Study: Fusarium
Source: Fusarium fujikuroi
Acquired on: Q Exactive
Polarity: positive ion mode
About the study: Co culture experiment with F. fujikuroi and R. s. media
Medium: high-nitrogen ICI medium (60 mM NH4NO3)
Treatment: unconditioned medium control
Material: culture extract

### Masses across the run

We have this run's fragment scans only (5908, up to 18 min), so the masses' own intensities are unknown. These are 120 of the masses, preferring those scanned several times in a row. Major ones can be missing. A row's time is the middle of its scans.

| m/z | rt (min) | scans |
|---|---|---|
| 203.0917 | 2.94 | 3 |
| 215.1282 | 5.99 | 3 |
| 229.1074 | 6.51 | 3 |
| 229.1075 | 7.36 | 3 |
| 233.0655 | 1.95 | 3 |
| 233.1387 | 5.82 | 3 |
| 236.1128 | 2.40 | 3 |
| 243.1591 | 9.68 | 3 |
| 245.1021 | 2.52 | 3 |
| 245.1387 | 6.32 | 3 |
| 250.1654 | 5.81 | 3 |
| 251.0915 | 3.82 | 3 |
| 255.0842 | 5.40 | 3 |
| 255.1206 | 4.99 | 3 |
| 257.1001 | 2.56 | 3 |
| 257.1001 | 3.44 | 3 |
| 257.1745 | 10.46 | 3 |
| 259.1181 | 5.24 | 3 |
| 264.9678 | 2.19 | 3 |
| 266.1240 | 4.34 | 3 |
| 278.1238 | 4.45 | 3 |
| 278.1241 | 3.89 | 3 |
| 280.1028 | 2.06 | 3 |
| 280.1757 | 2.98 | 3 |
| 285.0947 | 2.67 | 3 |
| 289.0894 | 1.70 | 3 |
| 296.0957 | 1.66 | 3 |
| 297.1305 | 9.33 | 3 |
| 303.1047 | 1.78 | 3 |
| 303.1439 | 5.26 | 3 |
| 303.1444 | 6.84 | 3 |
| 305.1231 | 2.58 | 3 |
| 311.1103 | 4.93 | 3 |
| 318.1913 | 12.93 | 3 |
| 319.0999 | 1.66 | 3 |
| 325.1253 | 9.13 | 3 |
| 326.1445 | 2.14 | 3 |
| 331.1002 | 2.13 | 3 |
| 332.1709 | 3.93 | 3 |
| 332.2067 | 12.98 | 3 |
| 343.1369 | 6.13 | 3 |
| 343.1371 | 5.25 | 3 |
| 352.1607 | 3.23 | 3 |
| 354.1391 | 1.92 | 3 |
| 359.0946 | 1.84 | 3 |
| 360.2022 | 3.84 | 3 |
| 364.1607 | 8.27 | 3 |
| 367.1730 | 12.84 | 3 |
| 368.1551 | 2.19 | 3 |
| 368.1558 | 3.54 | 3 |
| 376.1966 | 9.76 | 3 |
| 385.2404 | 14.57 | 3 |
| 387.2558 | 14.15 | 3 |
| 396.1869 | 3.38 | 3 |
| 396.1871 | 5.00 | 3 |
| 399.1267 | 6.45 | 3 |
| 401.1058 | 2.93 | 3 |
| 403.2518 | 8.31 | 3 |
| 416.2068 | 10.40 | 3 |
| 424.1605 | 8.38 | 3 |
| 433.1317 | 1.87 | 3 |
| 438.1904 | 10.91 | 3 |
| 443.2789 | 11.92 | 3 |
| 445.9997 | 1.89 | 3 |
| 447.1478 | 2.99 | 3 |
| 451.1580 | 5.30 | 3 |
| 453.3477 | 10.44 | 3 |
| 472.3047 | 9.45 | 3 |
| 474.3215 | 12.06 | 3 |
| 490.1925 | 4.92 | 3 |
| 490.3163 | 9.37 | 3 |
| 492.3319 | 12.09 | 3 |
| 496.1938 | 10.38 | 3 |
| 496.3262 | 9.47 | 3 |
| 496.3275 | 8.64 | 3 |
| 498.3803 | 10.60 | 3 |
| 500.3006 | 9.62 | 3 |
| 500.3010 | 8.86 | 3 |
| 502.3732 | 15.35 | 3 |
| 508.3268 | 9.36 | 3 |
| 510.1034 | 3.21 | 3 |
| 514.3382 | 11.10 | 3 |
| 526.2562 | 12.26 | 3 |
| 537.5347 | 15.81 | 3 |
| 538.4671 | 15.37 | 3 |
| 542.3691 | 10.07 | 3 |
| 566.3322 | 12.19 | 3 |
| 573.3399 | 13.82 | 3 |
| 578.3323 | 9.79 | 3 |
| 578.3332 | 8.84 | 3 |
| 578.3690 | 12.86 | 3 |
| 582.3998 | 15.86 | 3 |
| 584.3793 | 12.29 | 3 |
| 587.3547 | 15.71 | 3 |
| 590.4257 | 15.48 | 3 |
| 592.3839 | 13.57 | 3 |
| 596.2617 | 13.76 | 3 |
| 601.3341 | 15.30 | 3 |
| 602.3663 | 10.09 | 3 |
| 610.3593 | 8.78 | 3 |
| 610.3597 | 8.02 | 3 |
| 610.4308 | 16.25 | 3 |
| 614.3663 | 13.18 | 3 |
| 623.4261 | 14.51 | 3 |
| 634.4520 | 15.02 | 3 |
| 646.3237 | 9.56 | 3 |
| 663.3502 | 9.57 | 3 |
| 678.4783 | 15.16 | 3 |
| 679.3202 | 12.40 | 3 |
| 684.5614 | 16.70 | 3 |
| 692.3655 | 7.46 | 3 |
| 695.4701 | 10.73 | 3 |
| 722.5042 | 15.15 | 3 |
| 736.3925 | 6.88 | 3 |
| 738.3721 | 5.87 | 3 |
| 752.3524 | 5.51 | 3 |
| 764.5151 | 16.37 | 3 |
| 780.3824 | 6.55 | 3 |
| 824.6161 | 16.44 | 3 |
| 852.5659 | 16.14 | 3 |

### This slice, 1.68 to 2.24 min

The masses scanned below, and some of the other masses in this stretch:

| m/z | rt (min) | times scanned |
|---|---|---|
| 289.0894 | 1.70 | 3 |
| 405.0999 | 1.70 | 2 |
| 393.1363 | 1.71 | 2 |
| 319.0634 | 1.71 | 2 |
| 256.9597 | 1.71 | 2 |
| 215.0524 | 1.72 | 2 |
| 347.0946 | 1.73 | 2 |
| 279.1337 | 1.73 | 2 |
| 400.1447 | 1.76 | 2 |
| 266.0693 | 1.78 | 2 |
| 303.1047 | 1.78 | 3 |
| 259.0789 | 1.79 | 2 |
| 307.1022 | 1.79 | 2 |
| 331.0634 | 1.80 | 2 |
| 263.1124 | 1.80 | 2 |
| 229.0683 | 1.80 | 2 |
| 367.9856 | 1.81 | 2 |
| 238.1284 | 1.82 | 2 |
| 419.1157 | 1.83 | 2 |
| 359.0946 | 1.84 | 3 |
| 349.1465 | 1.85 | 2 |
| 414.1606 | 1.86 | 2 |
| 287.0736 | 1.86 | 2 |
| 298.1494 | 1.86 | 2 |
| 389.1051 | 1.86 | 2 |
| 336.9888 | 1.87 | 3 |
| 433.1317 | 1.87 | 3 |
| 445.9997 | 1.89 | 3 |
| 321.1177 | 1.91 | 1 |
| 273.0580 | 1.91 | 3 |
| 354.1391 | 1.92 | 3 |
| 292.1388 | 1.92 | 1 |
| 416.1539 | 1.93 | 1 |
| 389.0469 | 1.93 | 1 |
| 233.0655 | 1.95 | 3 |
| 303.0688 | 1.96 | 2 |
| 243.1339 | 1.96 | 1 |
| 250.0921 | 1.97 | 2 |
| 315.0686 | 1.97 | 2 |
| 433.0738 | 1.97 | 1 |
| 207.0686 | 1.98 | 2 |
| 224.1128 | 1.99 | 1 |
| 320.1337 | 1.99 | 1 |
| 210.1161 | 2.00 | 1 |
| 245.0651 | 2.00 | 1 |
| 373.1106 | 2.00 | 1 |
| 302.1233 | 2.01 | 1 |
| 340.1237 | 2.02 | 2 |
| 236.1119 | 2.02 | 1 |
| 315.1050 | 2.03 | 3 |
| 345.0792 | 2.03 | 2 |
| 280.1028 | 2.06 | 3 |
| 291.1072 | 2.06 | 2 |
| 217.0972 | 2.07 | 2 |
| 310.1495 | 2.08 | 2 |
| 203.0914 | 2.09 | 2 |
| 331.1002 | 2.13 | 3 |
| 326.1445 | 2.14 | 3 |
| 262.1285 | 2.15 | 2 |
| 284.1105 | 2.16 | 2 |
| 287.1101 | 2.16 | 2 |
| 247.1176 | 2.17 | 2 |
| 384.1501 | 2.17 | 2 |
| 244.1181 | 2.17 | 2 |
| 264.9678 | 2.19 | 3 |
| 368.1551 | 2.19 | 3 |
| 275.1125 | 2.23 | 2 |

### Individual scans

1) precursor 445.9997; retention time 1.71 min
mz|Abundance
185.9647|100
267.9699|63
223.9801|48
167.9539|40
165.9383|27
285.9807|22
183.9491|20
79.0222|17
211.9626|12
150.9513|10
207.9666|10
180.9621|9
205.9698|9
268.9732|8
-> Reads as inorganic or metal-containing ion. (p = 0.80)

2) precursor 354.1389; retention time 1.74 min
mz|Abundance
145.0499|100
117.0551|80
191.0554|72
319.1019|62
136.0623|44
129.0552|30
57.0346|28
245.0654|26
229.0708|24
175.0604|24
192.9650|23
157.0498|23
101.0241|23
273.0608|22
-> Ion formula probably C13H24NO10+. (p = 0.68).
Annotated peaks: m/z 57.0346 C3H5O+; m/z 101.0241 C4H5O3+; m/z 117.0551 C5H9O3+; m/z 129.0552 C6H9O3+; m/z 145.0499 C6H9O4+; m/z 157.0498 C7H9O4+ loss of C6H15NO6; m/z 175.0604 C7H11O5+ loss of C6H13NO5; m/z 191.0554 C7H11O6+ loss of C6H13NO4; m/z 229.0708 C10H13O6+; m/z 245.0654 C10H13O7+; m/z 273.0608 C11H13O8+; m/z 319.1019 C13H19O9+ loss of H2O + NH3

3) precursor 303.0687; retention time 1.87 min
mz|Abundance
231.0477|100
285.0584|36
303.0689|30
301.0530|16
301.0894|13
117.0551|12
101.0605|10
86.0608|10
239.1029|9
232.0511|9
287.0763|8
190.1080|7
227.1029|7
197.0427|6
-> Likely formula C10H16O9 ([M+Na]+, ion C10H16NaO9+). (p = 0.93).
Annotated peaks: m/z 101.0605 C5H9O2+; m/z 117.0551 C5H9O3+ loss of C5H7NaO6; m/z 197.0427 C7H10NaO5+ loss of C3H6O4; m/z 231.0477 C7H12NaO7+ loss of C3H4O2; m/z 285.0584 C10H14NaO8+ loss of H2O; m/z 303.0689 precursor

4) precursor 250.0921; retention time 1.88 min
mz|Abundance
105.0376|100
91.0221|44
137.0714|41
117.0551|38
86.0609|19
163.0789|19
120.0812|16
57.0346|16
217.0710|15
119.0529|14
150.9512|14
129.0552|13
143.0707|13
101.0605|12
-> Low-mass fragments fit 129.0552 C6H9O3+, 117.0551 C5H9O3+, 101.0605 C5H9O2+, 86.0609 C4H8NO+, 57.0346 C3H5O+. Formula: undetermined. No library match.

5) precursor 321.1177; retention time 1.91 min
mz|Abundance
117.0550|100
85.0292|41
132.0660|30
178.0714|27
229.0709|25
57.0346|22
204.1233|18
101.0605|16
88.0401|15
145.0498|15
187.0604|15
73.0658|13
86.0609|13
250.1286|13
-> Ion formula probably C13H21O9+. (p = 0.81).
Annotated peaks: m/z 57.0346 C3H5O+; m/z 73.0658 C4H9O+; m/z 85.0292 C4H5O2+; m/z 101.0605 C5H9O2+; m/z 117.0550 C5H9O3+; m/z 145.0498 C6H9O4+ loss of C7H12O5; m/z 187.0604 C8H11O5+ loss of C5H10O4; m/z 229.0709 C10H13O6+ loss of C3H8O3

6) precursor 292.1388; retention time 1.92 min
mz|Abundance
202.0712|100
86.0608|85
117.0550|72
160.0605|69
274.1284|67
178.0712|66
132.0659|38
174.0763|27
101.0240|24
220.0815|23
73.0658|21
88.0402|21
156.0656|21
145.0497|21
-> Likely formula C12H21NO7 ([M+H]+, ion C12H22NO7+). (p = 1.00). Likely class: Carboxylic acids and derivatives.
Annotated peaks: m/z 73.0658 C4H9O+; m/z 86.0608 C4H8NO+; m/z 88.0402 C3H6NO2+; m/z 101.0240 C4H5O3+ loss of C8H17NO4; m/z 117.0550 C5H9O3+ loss of C7H13NO4; m/z 132.0659 C5H10NO3+ loss of C7H12O4; m/z 145.0497 C6H9O4+ loss of C6H13NO3; m/z 156.0656 C7H10NO3+ loss of C5H12O4; m/z 160.0605 C6H10NO4+ loss of C6H12O3; m/z 174.0763 C7H12NO4+ loss of C5H10O3; m/z 178.0712 C6H12NO5+ loss of C6H10O2; m/z 202.0712 C8H12NO5+ loss of C4H10O2; m/z 220.0815 C8H14NO6+ loss of C4H8O; m/z 274.1284 C12H20NO6+ loss of H2O

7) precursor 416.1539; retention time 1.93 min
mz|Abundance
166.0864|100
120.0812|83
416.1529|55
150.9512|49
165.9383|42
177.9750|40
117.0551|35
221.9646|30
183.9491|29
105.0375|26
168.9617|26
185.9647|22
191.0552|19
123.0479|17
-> Low-mass fragments fit 120.0812 C8H10N+, 117.0551 C5H9O3+. Possible markers: 120.0812 (phenylalanine immonium). Formula: undetermined. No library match.

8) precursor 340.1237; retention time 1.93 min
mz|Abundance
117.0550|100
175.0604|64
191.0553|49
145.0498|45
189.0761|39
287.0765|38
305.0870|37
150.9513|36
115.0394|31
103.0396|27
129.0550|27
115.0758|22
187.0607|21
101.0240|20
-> Likely formula C12H18O10 ([M+NH4]+, ion C12H22NO10+). (p = 0.96).
Annotated peaks: m/z 101.0240 C4H5O3+; m/z 103.0396 C4H7O3+; m/z 115.0394 C5H7O3+; m/z 115.0758 C6H11O2+; m/z 117.0550 C5H9O3+; m/z 129.0550 C6H9O3+; m/z 145.0498 C6H9O4+ loss of C6H13NO6; m/z 175.0604 C7H11O5+ loss of C5H11NO5; m/z 187.0607 C8H11O5+ loss of C4H11NO5; m/z 189.0761 C8H13O5+ loss of C4H9NO5; m/z 191.0553 C7H11O6+ loss of C5H11NO4; m/z 287.0765 C12H15O8+ loss of 2 H2O + NH3; m/z 305.0870 C12H17O9+ loss of H2O + NH3

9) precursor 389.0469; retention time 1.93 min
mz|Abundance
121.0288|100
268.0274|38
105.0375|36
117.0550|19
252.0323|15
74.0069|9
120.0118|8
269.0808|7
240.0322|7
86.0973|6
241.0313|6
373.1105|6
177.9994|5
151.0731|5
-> Low-mass fragments fit 117.0550 C5H9O3+, 86.0973 C5H12N+. Candidate ion formulas, none certain: C14H17N2O7S2+ 0.41. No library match.

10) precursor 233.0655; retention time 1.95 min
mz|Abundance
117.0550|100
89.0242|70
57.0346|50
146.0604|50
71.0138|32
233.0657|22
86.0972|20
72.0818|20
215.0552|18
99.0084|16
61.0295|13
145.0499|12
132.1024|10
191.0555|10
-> C9H13O7+ fits the precursor's mass; [M+H]+ of C9H12O7. Structure not assigned.
Annotated peaks: m/z 57.0346 C3H5O+ loss of C6H8O6; m/z 61.0295 C2H5O2+ loss of C7H8O5; m/z 71.0138 C3H3O2+ loss of C6H10O5; m/z 89.0242 C3H5O3+ loss of C6H8O4; m/z 99.0084 C4H3O3+ loss of C5H10O4; m/z 117.0550 C5H9O3+ loss of C4H4O4; m/z 145.0499 C6H9O4+ loss of C3H4O3; m/z 191.0555 C7H11O6+ loss of C2H2O; m/z 215.0552 C9H11O6+ loss of H2O; m/z 233.0657 precursor

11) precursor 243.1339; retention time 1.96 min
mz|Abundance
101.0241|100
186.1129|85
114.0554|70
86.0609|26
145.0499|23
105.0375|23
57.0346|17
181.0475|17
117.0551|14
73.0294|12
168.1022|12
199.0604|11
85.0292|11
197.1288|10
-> The ion is C11H19N2O4+. (p = 1.00).
Annotated peaks: m/z 57.0346 C3H5O+ loss of C8H14N2O3; m/z 73.0294 C3H5O2+ loss of C8H14N2O2; m/z 85.0292 C4H5O2+ loss of C7H14N2O2; m/z 86.0609 C4H8NO+ loss of C7H11NO3; m/z 101.0241 C4H5O3+ loss of C7H14N2O; m/z 114.0554 C5H8NO2+ loss of C6H11NO2; m/z 117.0551 C5H9O3+ loss of C6H10N2O; m/z 145.0499 C6H9O4+ loss of C5H10N2; m/z 168.1022 C9H14NO2+ loss of C2H5NO2; m/z 186.1129 C9H16NO3+ loss of C2H3NO; m/z 197.1288 C10H17N2O2+ loss of CH2O2

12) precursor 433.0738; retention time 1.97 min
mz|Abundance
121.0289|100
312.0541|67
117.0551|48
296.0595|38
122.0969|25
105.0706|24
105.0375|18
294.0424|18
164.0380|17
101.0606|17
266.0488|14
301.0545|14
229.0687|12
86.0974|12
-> Low-mass fragments fit 122.0969 C8H12N+, 117.0551 C5H9O3+, 105.0706 C8H9+, 101.0606 C5H9O2+, 86.0974 C5H12N+. Candidate ion formulas, none certain: C16H21N2O8S2+ 0.23. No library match.

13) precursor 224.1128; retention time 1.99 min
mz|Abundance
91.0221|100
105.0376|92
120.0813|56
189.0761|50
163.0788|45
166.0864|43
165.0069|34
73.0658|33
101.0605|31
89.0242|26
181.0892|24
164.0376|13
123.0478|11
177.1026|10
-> Likely formula C8H14O6 ([M+NH4]+, ion C8H18NO6+). Some main peaks are unassigned, so the spectrum may be mixed.

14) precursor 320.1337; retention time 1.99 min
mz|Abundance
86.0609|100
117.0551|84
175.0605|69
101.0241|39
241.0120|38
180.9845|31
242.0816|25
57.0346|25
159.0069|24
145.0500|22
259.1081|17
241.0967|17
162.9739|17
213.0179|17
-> Ion formula probably C13H22NO8+. (p = 0.83).
Annotated peaks: m/z 57.0346 C3H5O+; m/z 86.0609 C4H8NO+; m/z 101.0241 C4H5O3+; m/z 117.0551 C5H9O3+; m/z 145.0500 C6H9O4+ loss of C7H13NO4; m/z 175.0605 C7H11O5+ loss of C6H11NO3; m/z 241.0967 C11H15NO5+•

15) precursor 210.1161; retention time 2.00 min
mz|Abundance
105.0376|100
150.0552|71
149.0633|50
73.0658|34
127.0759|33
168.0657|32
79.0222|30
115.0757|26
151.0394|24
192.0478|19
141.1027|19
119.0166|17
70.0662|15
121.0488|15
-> Low-mass fragments fit 73.0658 C4H9O+. Formula: undetermined. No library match.

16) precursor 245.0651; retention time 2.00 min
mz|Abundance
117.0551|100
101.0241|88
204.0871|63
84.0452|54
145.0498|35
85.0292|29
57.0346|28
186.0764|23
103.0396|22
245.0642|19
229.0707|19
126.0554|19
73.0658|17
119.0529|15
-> Ion formula probably C10H13O7+. (p = 0.65).
Annotated peaks: m/z 57.0346 C3H5O+ loss of C7H8O6; m/z 73.0658 C4H9O+ loss of C6H4O6; m/z 85.0292 C4H5O2+ loss of C6H8O5; m/z 101.0241 C4H5O3+ loss of C6H8O4; m/z 103.0396 C4H7O3+ loss of C6H6O4; m/z 117.0551 C5H9O3+ loss of C5H4O4; m/z 145.0498 C6H9O4+ loss of C4H4O3; m/z 245.0642 precursor

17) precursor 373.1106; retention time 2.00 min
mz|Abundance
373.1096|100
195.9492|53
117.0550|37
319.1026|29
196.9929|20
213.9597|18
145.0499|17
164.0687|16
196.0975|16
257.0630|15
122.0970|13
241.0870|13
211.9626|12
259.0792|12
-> Low-mass fragments fit 122.0970 C8H12N+, 117.0550 C5H9O3+. Formula: undetermined. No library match.

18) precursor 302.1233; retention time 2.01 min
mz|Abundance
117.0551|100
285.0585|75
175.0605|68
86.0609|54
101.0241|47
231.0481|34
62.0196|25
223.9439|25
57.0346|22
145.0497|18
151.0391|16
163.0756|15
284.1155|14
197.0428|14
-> Ion formula probably C13H20NO7+. (p = 0.72).
Annotated peaks: m/z 57.0346 C3H5O+; m/z 86.0609 C4H8NO+; m/z 101.0241 C4H5O3+; m/z 117.0551 C5H9O3+ loss of C8H11NO4; m/z 145.0497 C6H9O4+ loss of C7H11NO3; m/z 151.0391 C8H7O3+ loss of C5H13NO4; m/z 163.0756 C10H11O2+ loss of C3H9NO5; m/z 175.0605 C7H11O5+ loss of C6H9NO2; m/z 284.1155 C13H18NO6+ loss of H2O

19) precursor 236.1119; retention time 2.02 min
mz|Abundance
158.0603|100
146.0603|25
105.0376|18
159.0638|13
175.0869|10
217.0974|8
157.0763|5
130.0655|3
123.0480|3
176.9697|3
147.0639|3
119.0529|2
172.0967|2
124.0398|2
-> [M+H]+ of C12H14N2O3; best candidate, uncertain: Bacilsubteramide A, CC(=O)NCCC1(O)C(=O)Nc2ccccc21. What was isolated is the M+1 isotope of that ion. (p = 0.58)

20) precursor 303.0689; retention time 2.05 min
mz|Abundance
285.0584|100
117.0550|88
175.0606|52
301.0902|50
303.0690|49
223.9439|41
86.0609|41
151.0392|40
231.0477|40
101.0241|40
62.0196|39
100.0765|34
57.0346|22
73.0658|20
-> Likely formula C10H16O9 ([M+Na]+, ion C10H16NaO9+). This scan alone may not settle the call. (p = 0.79).
Annotated peaks: m/z 57.0346 C3H5O+; m/z 73.0658 C4H9O+; m/z 101.0241 C4H5O3+; m/z 117.0550 C5H9O3+ loss of C5H7NaO6; m/z 151.0392 C8H7O3+; m/z 175.0606 C7H11O5+ loss of C3H5NaO4; m/z 231.0477 C7H12NaO7+ loss of C3H4O2; m/z 285.0584 C10H14NaO8+ loss of H2O; m/z 303.0690 precursor

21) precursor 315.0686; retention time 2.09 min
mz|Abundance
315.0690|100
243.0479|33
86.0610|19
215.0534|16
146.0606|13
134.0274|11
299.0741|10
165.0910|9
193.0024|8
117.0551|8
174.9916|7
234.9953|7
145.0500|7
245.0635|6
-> Low-mass fragments fit 117.0551 C5H9O3+, 86.0610 C4H8NO+. Formula: undetermined. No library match.

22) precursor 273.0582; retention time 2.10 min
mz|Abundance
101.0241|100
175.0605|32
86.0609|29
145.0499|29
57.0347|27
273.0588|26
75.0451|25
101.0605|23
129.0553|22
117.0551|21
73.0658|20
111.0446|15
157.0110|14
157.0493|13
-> Low-mass fragments fit 129.0553 C6H9O3+, 117.0551 C5H9O3+, 111.0446 C6H7O2+, 101.0605 C5H9O2+, 101.0241 C4H5O3+, 75.0451 C3H7O2+, 73.0658 C4H9O+. Formula: undetermined. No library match.

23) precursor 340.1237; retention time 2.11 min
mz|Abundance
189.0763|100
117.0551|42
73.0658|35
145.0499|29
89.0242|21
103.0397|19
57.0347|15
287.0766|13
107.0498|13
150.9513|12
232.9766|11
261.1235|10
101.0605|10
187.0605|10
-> Likely formula C12H18O10 ([M+NH4]+, ion C12H22NO10+). This scan alone may not settle the call. (p = 0.70).
Annotated peaks: m/z 57.0347 C3H5O+; m/z 73.0658 C4H9O+; m/z 89.0242 C3H5O3+; m/z 101.0605 C5H9O2+; m/z 103.0397 C4H7O3+; m/z 107.0498 C7H7O+; m/z 117.0551 C5H9O3+; m/z 145.0499 C6H9O4+ loss of C6H13NO6; m/z 187.0605 C8H11O5+ loss of C4H11NO5; m/z 189.0763 C8H13O5+ loss of C4H9NO5; m/z 287.0766 C12H15O8+ loss of 2 H2O + NH3

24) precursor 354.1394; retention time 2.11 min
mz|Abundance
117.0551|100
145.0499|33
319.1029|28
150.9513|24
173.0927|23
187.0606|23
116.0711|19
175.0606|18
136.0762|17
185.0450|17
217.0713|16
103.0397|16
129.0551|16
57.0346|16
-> Likely formula C13H20O10 ([M+NH4]+, ion C13H24NO10+). This scan alone may not settle the call. (p = 0.89).
Annotated peaks: m/z 57.0346 C3H5O+; m/z 103.0397 C4H7O3+; m/z 117.0551 C5H9O3+; m/z 129.0551 C6H9O3+; m/z 145.0499 C6H9O4+; m/z 175.0606 C7H11O5+ loss of C6H13NO5; m/z 185.0450 C8H9O5+; m/z 187.0606 C8H11O5+ loss of C5H13NO5; m/z 217.0713 C9H13O6+ loss of C4H11NO4; m/z 319.1029 C13H19O9+ loss of H2O + NH3

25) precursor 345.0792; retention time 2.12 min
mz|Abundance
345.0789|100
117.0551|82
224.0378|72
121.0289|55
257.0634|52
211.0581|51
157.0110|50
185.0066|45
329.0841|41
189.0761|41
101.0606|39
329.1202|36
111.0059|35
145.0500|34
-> Appears at about the same time as scan 8, and together they fit one molecule, C12H18O10, as [M+NH4]+ there and [M+Na]+ here. Without that clue: Low-mass fragments fit 117.0551 C5H9O3+, 101.0606 C5H9O2+. Formula: undetermined. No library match.

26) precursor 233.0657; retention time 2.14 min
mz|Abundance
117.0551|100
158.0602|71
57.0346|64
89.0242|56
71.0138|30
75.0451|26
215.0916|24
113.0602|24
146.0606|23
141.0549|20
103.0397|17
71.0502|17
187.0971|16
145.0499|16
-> Mass differences fit C6H10O5 to 71.0138, C6H8O6 to 57.0346. Low-mass fragments fit 117.0551 C5H9O3+, 113.0602 C6H9O2+, 103.0397 C4H7O3+, 89.0242 C3H5O3+, 75.0451 C3H7O2+, 71.0502 C4H7O+, 71.0138 C3H3O2+, 57.0346 C3H5O+. Candidate ion formulas, none certain: C10H9N4O3+ 0.08. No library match.

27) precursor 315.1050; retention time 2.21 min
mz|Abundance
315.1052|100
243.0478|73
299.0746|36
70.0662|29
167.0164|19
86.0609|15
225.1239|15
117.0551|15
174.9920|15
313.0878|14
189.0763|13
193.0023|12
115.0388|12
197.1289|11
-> Low-mass fragments fit 117.0551 C5H9O3+, 115.0388 C5H7O3+, 86.0609 C4H8NO+, 70.0662 C4H8N+. Possible markers: 70.0662 (proline immonium). Formula: undetermined. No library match.

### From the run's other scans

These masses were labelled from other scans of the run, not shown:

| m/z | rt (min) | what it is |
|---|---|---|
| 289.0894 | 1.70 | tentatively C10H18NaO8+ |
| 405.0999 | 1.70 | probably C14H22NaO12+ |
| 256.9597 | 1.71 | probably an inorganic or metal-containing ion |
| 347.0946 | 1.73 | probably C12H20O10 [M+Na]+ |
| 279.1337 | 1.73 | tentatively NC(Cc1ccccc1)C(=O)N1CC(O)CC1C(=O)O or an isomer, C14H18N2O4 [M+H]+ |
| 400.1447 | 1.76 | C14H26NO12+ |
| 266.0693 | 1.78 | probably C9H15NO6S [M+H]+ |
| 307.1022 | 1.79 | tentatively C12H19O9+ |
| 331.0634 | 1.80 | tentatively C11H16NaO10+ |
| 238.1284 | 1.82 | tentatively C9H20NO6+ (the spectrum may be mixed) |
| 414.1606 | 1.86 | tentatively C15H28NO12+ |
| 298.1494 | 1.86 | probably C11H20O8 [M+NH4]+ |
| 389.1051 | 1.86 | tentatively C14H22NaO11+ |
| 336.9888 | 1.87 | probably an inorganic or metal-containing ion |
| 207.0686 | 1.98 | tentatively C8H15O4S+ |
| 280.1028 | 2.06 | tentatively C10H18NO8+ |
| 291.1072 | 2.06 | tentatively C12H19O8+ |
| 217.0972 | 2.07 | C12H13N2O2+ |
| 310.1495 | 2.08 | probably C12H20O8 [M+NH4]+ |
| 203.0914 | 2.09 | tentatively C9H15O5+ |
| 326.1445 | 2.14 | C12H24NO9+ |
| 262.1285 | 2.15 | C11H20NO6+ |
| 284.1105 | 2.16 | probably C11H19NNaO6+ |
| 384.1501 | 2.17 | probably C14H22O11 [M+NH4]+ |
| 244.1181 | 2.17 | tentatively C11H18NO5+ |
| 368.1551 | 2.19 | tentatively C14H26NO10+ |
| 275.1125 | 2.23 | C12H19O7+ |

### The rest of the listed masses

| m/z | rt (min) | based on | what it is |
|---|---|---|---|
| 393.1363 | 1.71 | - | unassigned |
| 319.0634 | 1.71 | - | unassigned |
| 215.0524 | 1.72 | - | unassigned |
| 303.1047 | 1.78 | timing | probably [M+Na]+ of the molecule that gives 298.1494 (C11H20O8) |
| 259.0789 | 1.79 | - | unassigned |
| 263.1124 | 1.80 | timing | probably [M+H-H2O]+ of the molecule that gives 298.1494 (C11H20O8) |
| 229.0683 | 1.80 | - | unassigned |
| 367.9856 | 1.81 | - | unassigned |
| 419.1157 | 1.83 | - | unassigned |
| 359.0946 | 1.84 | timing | probably [M+Na]+ of the molecule that gives 354.1391 (C13H20O10) |
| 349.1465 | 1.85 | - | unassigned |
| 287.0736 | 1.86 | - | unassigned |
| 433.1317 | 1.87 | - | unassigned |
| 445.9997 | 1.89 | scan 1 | probably an inorganic or metal-containing ion |
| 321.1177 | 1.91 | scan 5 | tentatively C13H21O9+ |
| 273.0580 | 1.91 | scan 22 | unassigned |
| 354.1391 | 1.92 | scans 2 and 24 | probably C13H20O10 [M+NH4]+ |
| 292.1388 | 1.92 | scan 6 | probably C12H21NO7 [M+H]+ |
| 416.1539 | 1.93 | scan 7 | unassigned |
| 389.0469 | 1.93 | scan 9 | unassigned |
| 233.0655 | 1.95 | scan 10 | probably C9H12O7 [M+H]+ |
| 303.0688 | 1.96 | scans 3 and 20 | probably C10H16O9 [M+Na]+ |
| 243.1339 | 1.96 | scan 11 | C11H19N2O4+ |
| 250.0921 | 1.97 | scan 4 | unassigned |
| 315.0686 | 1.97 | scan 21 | unassigned |
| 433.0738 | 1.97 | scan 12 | unassigned |
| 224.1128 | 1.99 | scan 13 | probably C8H14O6 [M+NH4]+ (the spectrum may be mixed) |
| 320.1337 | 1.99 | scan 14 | tentatively C13H22NO8+ |
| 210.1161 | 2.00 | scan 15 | unassigned |
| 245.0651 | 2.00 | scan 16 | tentatively C10H13O7+ |
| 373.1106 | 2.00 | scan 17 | unassigned |
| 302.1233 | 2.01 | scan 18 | tentatively C13H20NO7+ |
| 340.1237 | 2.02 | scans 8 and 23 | probably C12H18O10 [M+NH4]+ |
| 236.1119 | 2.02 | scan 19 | perhaps an isotope peak of C12H15N2O3+ |
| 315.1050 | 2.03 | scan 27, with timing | probably [M+Na]+ of the molecule that gives 310.1495 (C12H20O8) |
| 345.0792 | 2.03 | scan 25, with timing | probably [M+Na]+ of the molecule that gives 340.1237 (C12H18O10) |
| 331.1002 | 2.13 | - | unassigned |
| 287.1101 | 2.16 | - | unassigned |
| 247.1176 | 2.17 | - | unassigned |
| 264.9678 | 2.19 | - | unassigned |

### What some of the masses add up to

- At 1.86 min, 3 masses probably come from one molecule, C11H20O8: 298.1494 [M+NH4]+, 303.1047 [M+Na]+ and 263.1124 [M+H-H2O]+.
- At 1.92 min, 2 masses probably come from one molecule, C13H20O10: 354.1391 [M+NH4]+ and 359.0946 [M+Na]+.
- At 2.02 min, 2 masses probably come from one molecule, C12H18O10: 340.1237 [M+NH4]+ and 345.0792 [M+Na]+.
- At 2.08 min, 2 masses probably come from one molecule, C12H20O8: 310.1495 [M+NH4]+ and 315.1050 [M+Na]+.